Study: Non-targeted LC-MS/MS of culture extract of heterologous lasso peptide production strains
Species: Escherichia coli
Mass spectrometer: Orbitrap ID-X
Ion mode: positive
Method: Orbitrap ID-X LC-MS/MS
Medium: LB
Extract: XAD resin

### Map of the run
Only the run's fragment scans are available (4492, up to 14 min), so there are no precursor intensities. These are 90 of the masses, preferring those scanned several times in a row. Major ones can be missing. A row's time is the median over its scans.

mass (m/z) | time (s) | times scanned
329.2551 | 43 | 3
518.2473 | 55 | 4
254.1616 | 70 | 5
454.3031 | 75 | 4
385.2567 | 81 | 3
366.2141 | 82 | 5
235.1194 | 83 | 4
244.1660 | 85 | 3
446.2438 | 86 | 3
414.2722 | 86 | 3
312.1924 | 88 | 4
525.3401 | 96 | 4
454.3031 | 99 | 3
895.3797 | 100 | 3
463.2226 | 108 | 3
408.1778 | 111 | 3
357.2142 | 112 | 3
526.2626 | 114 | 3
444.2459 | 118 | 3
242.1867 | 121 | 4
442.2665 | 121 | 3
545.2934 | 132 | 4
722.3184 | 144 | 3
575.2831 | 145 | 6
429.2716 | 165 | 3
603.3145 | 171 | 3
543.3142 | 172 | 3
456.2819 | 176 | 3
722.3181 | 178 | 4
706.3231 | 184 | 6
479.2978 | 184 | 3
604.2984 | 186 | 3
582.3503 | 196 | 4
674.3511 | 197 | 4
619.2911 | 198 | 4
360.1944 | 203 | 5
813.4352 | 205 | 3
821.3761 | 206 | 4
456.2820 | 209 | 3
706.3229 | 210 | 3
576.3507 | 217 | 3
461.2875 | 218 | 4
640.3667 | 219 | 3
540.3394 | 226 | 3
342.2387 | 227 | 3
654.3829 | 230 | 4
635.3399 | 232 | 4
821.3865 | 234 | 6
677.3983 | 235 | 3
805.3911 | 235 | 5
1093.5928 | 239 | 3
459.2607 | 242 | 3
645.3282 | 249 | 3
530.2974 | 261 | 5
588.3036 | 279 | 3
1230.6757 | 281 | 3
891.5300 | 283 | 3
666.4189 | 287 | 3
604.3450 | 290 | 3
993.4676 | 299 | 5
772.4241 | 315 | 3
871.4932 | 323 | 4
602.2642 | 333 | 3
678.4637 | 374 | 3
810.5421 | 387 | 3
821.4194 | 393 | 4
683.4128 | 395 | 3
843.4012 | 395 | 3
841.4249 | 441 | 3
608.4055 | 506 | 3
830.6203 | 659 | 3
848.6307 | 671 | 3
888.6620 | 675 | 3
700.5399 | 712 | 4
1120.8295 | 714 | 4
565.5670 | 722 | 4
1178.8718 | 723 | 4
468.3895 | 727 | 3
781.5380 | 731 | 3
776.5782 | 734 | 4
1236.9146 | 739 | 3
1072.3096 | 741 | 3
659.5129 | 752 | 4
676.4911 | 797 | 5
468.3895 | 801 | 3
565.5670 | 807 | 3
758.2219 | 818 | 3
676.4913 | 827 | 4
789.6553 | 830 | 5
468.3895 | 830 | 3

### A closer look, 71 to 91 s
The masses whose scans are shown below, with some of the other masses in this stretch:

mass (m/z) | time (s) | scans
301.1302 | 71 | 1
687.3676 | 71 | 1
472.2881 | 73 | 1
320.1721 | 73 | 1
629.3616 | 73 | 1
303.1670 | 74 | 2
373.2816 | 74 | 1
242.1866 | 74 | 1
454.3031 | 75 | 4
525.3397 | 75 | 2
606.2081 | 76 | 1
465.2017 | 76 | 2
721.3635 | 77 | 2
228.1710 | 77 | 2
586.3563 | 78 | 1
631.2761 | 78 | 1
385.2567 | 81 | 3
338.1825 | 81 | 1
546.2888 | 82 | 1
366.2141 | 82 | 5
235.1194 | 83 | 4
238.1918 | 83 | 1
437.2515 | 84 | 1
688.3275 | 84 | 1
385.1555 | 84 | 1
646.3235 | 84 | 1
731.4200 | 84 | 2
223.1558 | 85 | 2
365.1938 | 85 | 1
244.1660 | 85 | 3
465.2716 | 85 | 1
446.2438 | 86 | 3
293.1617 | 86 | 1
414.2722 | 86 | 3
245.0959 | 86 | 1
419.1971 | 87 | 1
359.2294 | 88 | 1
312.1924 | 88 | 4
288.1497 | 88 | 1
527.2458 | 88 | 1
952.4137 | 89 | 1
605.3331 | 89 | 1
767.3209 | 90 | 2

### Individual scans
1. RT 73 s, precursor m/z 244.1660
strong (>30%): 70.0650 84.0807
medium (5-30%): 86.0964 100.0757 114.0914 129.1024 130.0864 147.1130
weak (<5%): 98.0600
Composition C11H22N3O3+; not identified further. Possibly formed in the source. Confidence 1.00.
Peak formulas, by exact mass:
147.1130 C6H15N2O2+ (C5H7NO lost)
130.0864 C6H12NO2+
129.1024 C6H13N2O+
114.0914 C6H12NO+
100.0757 C5H10NO+
86.0964 C5H12N+
84.0807 C5H10N+
70.0650 C4H8N+

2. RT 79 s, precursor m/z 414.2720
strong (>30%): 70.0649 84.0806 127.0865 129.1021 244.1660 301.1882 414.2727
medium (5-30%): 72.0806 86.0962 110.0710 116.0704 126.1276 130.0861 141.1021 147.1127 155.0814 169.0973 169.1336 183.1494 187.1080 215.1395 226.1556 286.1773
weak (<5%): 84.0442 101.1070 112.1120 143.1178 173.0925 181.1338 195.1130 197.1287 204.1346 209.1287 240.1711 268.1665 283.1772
C19H36N5O5+; most likely C19H35N5O5 as [M+H]+. No structure assigned. Confidence 0.95.
Peak formulas, by exact mass:
414.2727 C19H36N5O5+ (precursor)
283.1772 C13H23N4O3+
244.1660 C11H22N3O3+
226.1556 C11H20N3O2+
215.1395 C10H19N2O3+
197.1287 C10H17N2O2+
195.1130 C10H15N2O2+
187.1080 C8H15N2O3+
183.1494 C10H19N2O+
169.1336 C9H17N2O+
169.0973 C8H13N2O2+
155.0814 C7H11N2O2+
147.1127 C6H15N2O2+
141.1021 C7H13N2O+
130.0861 C6H12NO2+
129.1021 C6H13N2O+
127.0865 C6H11N2O+
126.1276 C8H16N+
116.0704 C5H10NO2+
110.0710 C5H8N3+
101.1070 C5H13N2+
86.0962 C5H12N+
84.0806 C5H10N+
72.0806 C4H10N+
70.0649 C4H8N+
Structure candidates for C19H35N5O5 [M+H]+, most likely first:
CC(C)CC(N)C(=O)NCC(=O)N1CCCC1C(=O)NC(CCCCN)C(=O)O (in silico): 0.13
CCC(C)C(N)C(=O)NCC(=O)N1CCCC1C(=O)NC(CCCCN)C(=O)O (in silico): 0.06
something else: 0.81

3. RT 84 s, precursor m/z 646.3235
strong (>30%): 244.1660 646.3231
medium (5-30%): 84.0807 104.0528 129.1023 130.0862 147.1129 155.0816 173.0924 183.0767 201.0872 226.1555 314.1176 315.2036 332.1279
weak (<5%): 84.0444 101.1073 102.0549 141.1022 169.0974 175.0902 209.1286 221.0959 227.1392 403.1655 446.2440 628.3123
[M+H]+ of C27H47N7O9S; probably CSCCC(NC(=O)C(C)NC(=O)C(N)CCC(=O)O)C(=O)NC(C)C(=O)N1CCCC1C(=O)NC(CCCCN)C(=O)O or a near isomer. Confidence 0.74. Likely class: Polypeptides.
Peak formulas, by exact mass:
646.3231 C27H48N7O9S+ (precursor)
628.3123 C27H46N7O8S+ (H2O lost)
403.1655 C16H27N4O6S+
315.2036 C14H27N4O4+
244.1660 C11H22N3O3+
226.1555 C11H20N3O2+
201.0872 C8H13N2O4+
183.0767 C8H11N2O3+
173.0924 C7H13N2O3+
155.0816 C7H11N2O2+
147.1129 C6H15N2O2+
130.0862 C6H12NO2+
129.1023 C6H13N2O+
104.0528 C4H10NS+
84.0807 C5H10N+

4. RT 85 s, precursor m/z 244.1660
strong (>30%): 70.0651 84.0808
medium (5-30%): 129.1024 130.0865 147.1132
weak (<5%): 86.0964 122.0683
Composition C11H22N3O3+; not identified further. Confidence 1.00. Likely class: Carboxylic acids and derivatives. Possibly formed in the source.
Peak formulas, by exact mass:
147.1132 C6H15N2O2+ (C5H7NO lost)
130.0865 C6H12NO2+
129.1024 C6H13N2O+
86.0964 C5H12N+
84.0808 C5H10N+
70.0651 C4H8N+

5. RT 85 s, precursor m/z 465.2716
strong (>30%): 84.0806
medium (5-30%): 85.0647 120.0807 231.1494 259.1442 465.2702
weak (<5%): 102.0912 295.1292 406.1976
Fragments with one fitting formula: 120.0807 C8H10N+, 85.0647 C5H9O+, 84.0806 C5H10N+. Often a marker: 84.0806 (lysine or pipecolate immonium); isomers are possible. Candidate ion formulas, none certain: C23H37N4O6+, score 0.45. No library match.

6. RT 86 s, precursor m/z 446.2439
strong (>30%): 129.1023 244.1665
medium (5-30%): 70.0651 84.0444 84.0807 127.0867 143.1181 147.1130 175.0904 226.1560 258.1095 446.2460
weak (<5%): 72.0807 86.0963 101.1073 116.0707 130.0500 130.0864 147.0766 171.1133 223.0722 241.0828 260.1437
Best ion formula, uncertain: C19H36N5O5S+. Confidence 0.51.
Peak formulas, by exact mass:
446.2460 C19H36N5O5S+ (precursor)
258.1095 C10H16N3O5+
241.0828 C10H13N2O5+
175.0904 C7H15N2OS+
147.1130 C6H15N2O2+
143.1181 C7H15N2O+
129.1023 C6H13N2O+
127.0867 C6H11N2O+
84.0807 C5H10N+
84.0444 C4H6NO+
72.0807 C4H10N+
70.0651 C4H8N+

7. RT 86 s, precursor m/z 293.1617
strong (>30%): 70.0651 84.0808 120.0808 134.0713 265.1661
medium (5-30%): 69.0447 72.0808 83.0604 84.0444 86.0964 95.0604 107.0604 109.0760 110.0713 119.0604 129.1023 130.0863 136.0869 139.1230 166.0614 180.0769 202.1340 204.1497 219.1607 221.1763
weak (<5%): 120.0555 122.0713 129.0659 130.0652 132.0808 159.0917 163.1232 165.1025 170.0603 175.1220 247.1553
Mass differences fit CO to 265.1661, C2H2O3 to 219.1607. Candidate ion formulas, none certain: C14H21N4O3+, score 0.71. The first would be C14H20N4O3 as [M+H]+. If C14H21N4O3+: assigned product ions: 265.1661 C13H21N4O2+, 221.1763 C12H21N4+, 219.1607 C12H19N4+, 204.1497 C12H18N3+, 202.1340 C12H16N3+, 180.0769 C8H10N3O2+, 166.0614 C7H8N3O2+, 165.1025 C9H13N2O+, 139.1230 C8H15N2+, 136.0869 C7H10N3+, 134.0713 C7H8N3+, 132.0808 C9H10N+, 130.0863 C6H12NO2+, 129.1023 C6H13N2O+, 120.0808 C8H10N+, 119.0604 C7H7N2+, 110.0713 C5H8N3+, 109.0760 C6H9N2+, 107.0604 C6H7N2+, 95.0604 C5H7N2+, 86.0964 C5H12N+, 84.0808 C5H10N+, 84.0444 C4H6NO+, 83.0604 C4H7N2+, 72.0808 C4H10N+, 70.0651 C4H8N+, 69.0447 C3H5N2+. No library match.

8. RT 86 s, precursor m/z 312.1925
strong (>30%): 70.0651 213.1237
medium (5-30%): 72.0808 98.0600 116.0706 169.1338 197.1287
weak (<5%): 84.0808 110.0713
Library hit: Val-pro-pro; C15H25N3O4; [M+H]+; C1CCC(C(=O)N2CCCC2C(=O)O)N1C(=O)C(N)C(C)C.
Peak formulas, by exact mass:
213.1237 C10H17N2O3+ (*N1CCCC1C(=O)N1CCCC1C(=O)O)
197.1287 C10H17N2O2+ (*C(=O)C1CCCN1C(=O)C(N)C(C)C)
169.1338 C9H17N2O+ (*C1CCCN1C(=O)C(N)C(C)C)
116.0706 C5H10NO2+ (*N1CCCC1C(=O)O)
72.0808 C4H10N+ valine immonium
70.0651 C4H8N+ pyrrolinium (proline/pyrrolidine immonium)

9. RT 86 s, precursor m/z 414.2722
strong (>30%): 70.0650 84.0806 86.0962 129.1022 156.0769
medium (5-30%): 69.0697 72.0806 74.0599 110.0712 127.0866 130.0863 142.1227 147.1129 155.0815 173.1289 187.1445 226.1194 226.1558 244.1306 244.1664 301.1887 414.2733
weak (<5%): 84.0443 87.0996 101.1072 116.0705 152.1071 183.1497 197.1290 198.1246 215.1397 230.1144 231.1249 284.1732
C19H36N5O5+; most likely C19H35N5O5 as [M+H]+. No structure assigned. A better scan would help confirm this. Confidence 0.86.
Peak formulas, by exact mass:
414.2733 C19H36N5O5+ (precursor)
244.1664 C11H22N3O3+
230.1144 C9H16N3O4+
226.1558 C11H20N3O2+
226.1194 C10H16N3O3+
215.1397 C10H19N2O3+
187.1445 C9H19N2O2+
173.1289 C8H17N2O2+
156.0769 C6H10N3O2+
155.0815 C7H11N2O2+
147.1129 C6H15N2O2+
142.1227 C8H16NO+
130.0863 C6H12NO2+
129.1022 C6H13N2O+
127.0866 C6H11N2O+
110.0712 C5H8N3+
86.0962 C5H12N+
84.0806 C5H10N+
74.0599 C3H8NO+
72.0806 C4H10N+
70.0650 C4H8N+
69.0697 C5H9+

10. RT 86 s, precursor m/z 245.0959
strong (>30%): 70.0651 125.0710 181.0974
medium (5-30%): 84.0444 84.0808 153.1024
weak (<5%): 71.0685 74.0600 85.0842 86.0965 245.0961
Tentatively Cyclo(L-Pro-OMet), C[S+]([O-])CCC1NC(=O)C2CCCN2C1=O or a related isomer (C10H16N2O3S, [M+H]+). Confidence 0.64.
Peak formulas, by exact mass:
245.0961 C10H17N2O3S+ (precursor)
181.0974 C9H13N2O2+ (CH4OS lost)
153.1024 C8H13N2O+ (C2H4O2S lost)
125.0710 C6H9N2O+
84.0808 C5H10N+
84.0444 C4H6NO+
70.0651 C4H8N+

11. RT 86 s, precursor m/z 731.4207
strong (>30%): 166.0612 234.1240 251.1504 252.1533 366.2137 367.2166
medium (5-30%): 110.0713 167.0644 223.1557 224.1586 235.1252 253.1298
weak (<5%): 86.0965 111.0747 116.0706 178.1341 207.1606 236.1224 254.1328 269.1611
Best ion formula, uncertain: C34H55N10O8+. Confidence 0.51.
Peak formulas, by exact mass:
253.1298 C11H17N4O3+
251.1504 C12H19N4O2+
234.1240 C12H16N3O2+
223.1557 C11H19N4O+
166.0612 C7H8N3O2+
110.0713 C5H8N3+

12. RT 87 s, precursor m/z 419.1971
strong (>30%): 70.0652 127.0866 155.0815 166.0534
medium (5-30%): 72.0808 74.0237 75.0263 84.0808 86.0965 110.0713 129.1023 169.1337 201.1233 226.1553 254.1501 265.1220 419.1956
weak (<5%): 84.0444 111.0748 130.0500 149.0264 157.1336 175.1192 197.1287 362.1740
Fragments with one fitting formula: 169.1337 C9H17N2O+, 155.0815 C7H11N2O2+, 129.1023 C6H13N2O+, 127.0866 C6H11N2O+, 110.0713 C5H8N3+, 86.0965 C5H12N+, 84.0808 C5H10N+, 74.0237 C2H4NO2+, 72.0808 C4H10N+, 70.0652 C4H8N+. Often a marker: 110.0713 (histidine immonium), 70.0652 (proline immonium); isomers are possible. Candidate ion formulas, none certain: C17H31N4O6S+, score 0.13. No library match.

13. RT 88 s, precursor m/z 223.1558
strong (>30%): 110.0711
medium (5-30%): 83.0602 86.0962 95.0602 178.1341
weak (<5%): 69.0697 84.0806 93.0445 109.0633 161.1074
Composition C11H19N4O+; not identified further. Confidence 1.00. Likely class: Carboxylic acids and derivatives.
Peak formulas, by exact mass:
178.1341 C10H16N3+ (CH3NO lost)
110.0711 C5H8N3+
95.0602 C5H7N2+
93.0445 C5H5N2+
86.0962 C5H12N+
83.0602 C4H7N2+

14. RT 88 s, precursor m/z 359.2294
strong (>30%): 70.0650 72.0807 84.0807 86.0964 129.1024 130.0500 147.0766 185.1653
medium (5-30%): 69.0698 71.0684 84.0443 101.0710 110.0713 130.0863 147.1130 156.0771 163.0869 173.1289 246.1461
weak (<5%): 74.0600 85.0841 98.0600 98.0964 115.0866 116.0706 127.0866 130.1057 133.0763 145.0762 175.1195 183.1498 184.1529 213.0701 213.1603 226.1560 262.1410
Tentatively Leu-Val-Gln, CC(C)CC(N)C(=O)NC(C(=O)NC(CCC(N)=O)C(=O)O)C(C)C or a related isomer (C16H30N4O5, [M+H]+). Confidence 0.51. Likely class: Polypeptides.
Peak formulas, by exact mass:
185.1653 C10H21N2O+
183.1498 C10H19N2O+
173.1289 C8H17N2O2+
163.0869 C9H11N2O+
156.0771 C6H10N3O2+
147.1130 C6H15N2O2+
147.0766 C5H11N2O3+
130.0863 C6H12NO2+
130.0500 C5H8NO3+
129.1024 C6H13N2O+
110.0713 C5H8N3+
101.0710 C4H9N2O+
86.0964 C5H12N+
84.0807 C5H10N+
84.0443 C4H6NO+
74.0600 C3H8NO+
72.0807 C4H10N+
70.0650 C4H8N+
69.0698 C5H9+

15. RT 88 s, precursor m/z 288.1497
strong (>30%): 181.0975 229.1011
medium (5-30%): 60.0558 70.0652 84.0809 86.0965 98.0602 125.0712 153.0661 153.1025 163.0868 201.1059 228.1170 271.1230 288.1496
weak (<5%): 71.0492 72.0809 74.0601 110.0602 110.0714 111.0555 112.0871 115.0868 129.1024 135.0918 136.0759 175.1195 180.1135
C11H22N5O2S+; most likely C11H21N5O2S as [M+H]+. No structure assigned. Confidence 0.82.
Peak formulas, by exact mass:
288.1496 C11H22N5O2S+ (precursor)
271.1230 C11H19N4O2S+ (NH3 lost)
229.1011 C10H17N2O2S+ (CH5N3 lost)
228.1170 C10H18N3OS+ (CH4N2O lost)
201.1059 C9H17N2OS+ (C2H5N3O lost)
181.0975 C9H13N2O2+
163.0868 C9H11N2O+
153.1025 C8H13N2O+
153.0661 C7H9N2O2+
125.0712 C6H9N2O+
98.0602 C5H8NO+
86.0965 C5H12N+
84.0809 C5H10N+
70.0652 C4H8N+
Structure candidates for C11H21N5O2S [M+H]+, most likely first:
CSCCC1NC(=O)C(CCCNC(=N)N)NC1=O (in silico): 0.18
something else: 0.82

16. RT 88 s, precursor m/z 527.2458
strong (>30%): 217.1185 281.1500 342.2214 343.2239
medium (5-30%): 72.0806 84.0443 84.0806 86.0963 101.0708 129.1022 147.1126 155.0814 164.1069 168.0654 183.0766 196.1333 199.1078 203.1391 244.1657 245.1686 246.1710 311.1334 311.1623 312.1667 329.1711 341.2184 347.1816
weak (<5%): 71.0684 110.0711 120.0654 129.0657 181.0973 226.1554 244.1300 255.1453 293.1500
C22H35N6O9+; most likely C22H34N6O9 as [M+H]+. No structure assigned. A better scan would help confirm this. Confidence 0.80.
Peak formulas, by exact mass:
312.1667 C13H22N5O4+
311.1334 C12H23O9+
255.1453 C11H19N4O3+
244.1657 C11H22N3O3+
217.1185 C9H17N2O4+
203.1391 C9H19N2O3+
199.1078 C9H15N2O3+
196.1333 C11H18NO2+
183.0766 C8H11N2O3+
168.0654 C8H10NO3+
164.1069 C10H14NO+
155.0814 C7H11N2O2+
147.1126 C6H15N2O2+
129.1022 C6H13N2O+
120.0654 C4H10NO3+
101.0708 C4H9N2O+
86.0963 C5H12N+
84.0806 C5H10N+
84.0443 C4H6NO+
72.0806 C4H10N+
Structure candidates for C22H34N6O9 [M+H]+, most likely first:
CC(NC(=O)C1CCC(=O)N1)C(=O)NC(CCC(N)=O)C(=O)N1CCCC1C(=O)NC(C(=O)O)C(C)O (in silico): 0.13
something else: 0.87

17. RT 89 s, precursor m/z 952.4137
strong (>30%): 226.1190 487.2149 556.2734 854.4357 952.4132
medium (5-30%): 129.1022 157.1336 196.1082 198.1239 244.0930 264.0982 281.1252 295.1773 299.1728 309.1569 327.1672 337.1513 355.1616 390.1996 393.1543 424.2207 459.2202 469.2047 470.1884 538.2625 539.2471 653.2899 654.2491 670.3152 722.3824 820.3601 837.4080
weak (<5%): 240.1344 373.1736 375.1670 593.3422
Mass differences fit H3PO4 to 854.4357. Fragments with one fitting formula: 157.1336 C8H17N2O+, 129.1022 C6H13N2O+. No confident formula. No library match.

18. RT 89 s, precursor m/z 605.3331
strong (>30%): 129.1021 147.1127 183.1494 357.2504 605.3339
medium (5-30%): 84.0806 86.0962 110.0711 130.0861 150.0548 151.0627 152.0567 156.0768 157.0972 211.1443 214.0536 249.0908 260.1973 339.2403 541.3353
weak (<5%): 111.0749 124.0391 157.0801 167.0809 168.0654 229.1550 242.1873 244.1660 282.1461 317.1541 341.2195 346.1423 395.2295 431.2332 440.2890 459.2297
Fragments with one fitting formula: 157.0972 C7H13N2O2+, 156.0768 C6H10N3O2+, 147.1127 C6H15N2O2+, 130.0861 C6H12NO2+, 129.1021 C6H13N2O+, 110.0711 C5H8N3+, 86.0962 C5H12N+, 84.0806 C5H10N+. No confident formula. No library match.

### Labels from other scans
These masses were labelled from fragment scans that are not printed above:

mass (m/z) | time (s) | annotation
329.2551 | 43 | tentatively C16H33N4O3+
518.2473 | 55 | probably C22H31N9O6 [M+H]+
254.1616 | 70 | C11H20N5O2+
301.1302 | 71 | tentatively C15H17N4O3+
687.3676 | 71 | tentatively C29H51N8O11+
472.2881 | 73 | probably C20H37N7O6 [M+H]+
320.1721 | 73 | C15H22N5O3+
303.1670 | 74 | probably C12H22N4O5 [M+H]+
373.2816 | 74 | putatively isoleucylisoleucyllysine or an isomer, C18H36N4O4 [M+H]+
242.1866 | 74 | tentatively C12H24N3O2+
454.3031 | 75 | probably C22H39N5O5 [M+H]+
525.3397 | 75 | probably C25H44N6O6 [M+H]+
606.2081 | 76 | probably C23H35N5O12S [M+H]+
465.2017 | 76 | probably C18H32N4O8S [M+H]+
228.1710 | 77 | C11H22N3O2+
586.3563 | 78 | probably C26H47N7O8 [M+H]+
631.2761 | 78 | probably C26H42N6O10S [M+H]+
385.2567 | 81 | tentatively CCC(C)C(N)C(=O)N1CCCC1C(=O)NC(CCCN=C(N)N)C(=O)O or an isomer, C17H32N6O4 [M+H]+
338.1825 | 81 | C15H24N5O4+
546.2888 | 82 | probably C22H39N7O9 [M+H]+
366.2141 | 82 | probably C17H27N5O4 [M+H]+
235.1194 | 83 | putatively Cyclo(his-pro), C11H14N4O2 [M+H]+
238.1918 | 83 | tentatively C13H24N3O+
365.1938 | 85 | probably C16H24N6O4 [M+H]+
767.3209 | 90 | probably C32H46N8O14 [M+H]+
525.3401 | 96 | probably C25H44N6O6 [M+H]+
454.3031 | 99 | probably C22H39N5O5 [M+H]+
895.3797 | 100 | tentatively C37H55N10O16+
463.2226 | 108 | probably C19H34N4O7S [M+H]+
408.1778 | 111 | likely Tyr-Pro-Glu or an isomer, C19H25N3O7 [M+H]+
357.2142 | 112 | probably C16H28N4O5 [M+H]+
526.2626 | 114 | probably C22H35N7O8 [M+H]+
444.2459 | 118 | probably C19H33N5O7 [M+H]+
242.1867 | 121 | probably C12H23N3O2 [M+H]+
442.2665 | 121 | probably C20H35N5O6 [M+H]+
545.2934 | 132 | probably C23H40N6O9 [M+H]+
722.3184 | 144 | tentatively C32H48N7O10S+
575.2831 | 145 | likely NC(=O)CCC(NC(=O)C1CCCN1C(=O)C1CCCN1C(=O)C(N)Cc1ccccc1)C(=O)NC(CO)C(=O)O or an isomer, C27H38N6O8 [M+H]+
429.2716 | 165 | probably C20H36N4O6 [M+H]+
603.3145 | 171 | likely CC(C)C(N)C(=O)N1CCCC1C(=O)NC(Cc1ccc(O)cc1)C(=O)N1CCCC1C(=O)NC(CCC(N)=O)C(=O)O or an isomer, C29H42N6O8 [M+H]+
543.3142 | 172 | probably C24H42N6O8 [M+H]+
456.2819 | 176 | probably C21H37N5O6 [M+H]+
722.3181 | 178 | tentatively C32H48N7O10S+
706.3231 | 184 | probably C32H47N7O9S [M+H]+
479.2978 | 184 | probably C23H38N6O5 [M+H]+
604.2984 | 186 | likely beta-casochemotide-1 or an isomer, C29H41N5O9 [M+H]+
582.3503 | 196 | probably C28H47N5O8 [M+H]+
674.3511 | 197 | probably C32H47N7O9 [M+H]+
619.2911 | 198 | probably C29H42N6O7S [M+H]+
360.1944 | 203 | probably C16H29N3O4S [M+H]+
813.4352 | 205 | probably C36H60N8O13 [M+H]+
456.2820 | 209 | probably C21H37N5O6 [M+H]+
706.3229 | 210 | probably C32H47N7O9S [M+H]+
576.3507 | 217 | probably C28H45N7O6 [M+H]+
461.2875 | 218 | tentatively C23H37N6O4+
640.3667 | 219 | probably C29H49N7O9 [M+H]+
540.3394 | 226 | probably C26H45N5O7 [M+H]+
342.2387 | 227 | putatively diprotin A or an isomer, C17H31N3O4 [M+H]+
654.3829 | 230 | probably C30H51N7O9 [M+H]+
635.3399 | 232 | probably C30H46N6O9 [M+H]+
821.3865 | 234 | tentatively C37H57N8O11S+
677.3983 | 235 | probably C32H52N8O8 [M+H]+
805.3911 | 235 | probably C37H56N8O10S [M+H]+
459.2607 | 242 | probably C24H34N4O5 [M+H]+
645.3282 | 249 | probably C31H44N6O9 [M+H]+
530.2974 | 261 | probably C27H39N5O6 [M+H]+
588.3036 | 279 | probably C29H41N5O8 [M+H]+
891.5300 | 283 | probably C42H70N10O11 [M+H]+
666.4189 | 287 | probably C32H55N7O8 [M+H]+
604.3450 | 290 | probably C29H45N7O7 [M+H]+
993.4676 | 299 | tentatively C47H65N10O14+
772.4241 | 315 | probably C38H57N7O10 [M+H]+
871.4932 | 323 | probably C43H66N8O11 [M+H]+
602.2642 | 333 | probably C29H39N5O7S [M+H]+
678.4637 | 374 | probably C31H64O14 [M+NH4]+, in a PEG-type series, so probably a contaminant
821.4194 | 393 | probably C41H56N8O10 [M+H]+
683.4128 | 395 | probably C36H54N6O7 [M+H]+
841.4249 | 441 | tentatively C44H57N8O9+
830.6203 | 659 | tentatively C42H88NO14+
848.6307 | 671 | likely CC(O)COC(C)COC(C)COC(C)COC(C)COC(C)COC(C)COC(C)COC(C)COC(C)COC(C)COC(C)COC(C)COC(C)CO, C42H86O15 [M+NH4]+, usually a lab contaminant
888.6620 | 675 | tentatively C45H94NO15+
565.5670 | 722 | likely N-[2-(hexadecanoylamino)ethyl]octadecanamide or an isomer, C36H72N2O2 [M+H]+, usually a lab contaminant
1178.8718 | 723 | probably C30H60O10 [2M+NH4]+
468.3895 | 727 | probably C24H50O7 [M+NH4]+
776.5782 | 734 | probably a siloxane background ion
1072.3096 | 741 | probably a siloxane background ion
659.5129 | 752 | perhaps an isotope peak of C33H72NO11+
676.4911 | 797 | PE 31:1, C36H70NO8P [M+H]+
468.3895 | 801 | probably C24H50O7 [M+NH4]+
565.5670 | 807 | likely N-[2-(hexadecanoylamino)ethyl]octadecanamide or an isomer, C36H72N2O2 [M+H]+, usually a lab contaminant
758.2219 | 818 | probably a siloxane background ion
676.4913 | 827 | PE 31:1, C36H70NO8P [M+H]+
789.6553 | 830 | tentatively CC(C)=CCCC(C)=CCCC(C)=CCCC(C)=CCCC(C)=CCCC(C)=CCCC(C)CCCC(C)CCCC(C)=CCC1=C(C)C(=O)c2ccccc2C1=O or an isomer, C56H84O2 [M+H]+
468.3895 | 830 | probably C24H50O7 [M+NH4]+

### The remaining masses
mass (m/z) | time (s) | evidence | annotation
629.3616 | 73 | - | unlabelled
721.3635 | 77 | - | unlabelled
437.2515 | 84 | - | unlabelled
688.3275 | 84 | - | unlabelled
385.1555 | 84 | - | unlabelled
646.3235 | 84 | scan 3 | likely CSCCC(NC(=O)C(C)NC(=O)C(N)CCC(=O)O)C(=O)NC(C)C(=O)N1CCCC1C(=O)NC(CCCCN)C(=O)O or an isomer, C27H47N7O9S [M+H]+
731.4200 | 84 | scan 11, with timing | probably [2M+H]+ of the molecule that gives 366.2141 (C17H27N5O4)
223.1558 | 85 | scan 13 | C11H19N4O+
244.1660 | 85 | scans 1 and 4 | C11H22N3O3+
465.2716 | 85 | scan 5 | unlabelled
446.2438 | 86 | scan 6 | tentatively C19H36N5O5S+
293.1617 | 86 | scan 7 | unlabelled
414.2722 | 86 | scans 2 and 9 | probably C19H35N5O5 [M+H]+
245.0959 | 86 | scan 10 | tentatively Cyclo(L-Pro-OMet) or an isomer, C10H16N2O3S [M+H]+
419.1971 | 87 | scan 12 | unlabelled
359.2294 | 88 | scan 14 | tentatively Leu-Val-Gln or an isomer, C16H30N4O5 [M+H]+
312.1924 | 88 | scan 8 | putatively Val-pro-pro, C15H25N3O4 [M+H]+
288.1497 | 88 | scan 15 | probably C11H21N5O2S [M+H]+
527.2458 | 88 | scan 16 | probably C22H34N6O9 [M+H]+
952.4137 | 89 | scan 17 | unlabelled
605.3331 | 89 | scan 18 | unlabelled
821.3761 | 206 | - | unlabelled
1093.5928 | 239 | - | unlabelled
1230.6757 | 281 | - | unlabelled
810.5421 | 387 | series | likely an ethoxylated polymer, in a series with steps of C2H4O
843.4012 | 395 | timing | probably [M+Na]+ of the molecule that gives 821.4194 (C41H56N8O10)
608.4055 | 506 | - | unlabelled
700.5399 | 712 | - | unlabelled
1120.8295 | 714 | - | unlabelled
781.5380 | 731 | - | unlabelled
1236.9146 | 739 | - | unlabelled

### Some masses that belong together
- At 82 s, 2 masses probably come from one molecule, C17H27N5O4: 366.2141 [M+H]+ and 731.4200 [2M+H]+.
- At 393 s, 2 masses probably come from one molecule, C41H56N8O10: 821.4194 [M+H]+ and 843.4012 [M+Na]+.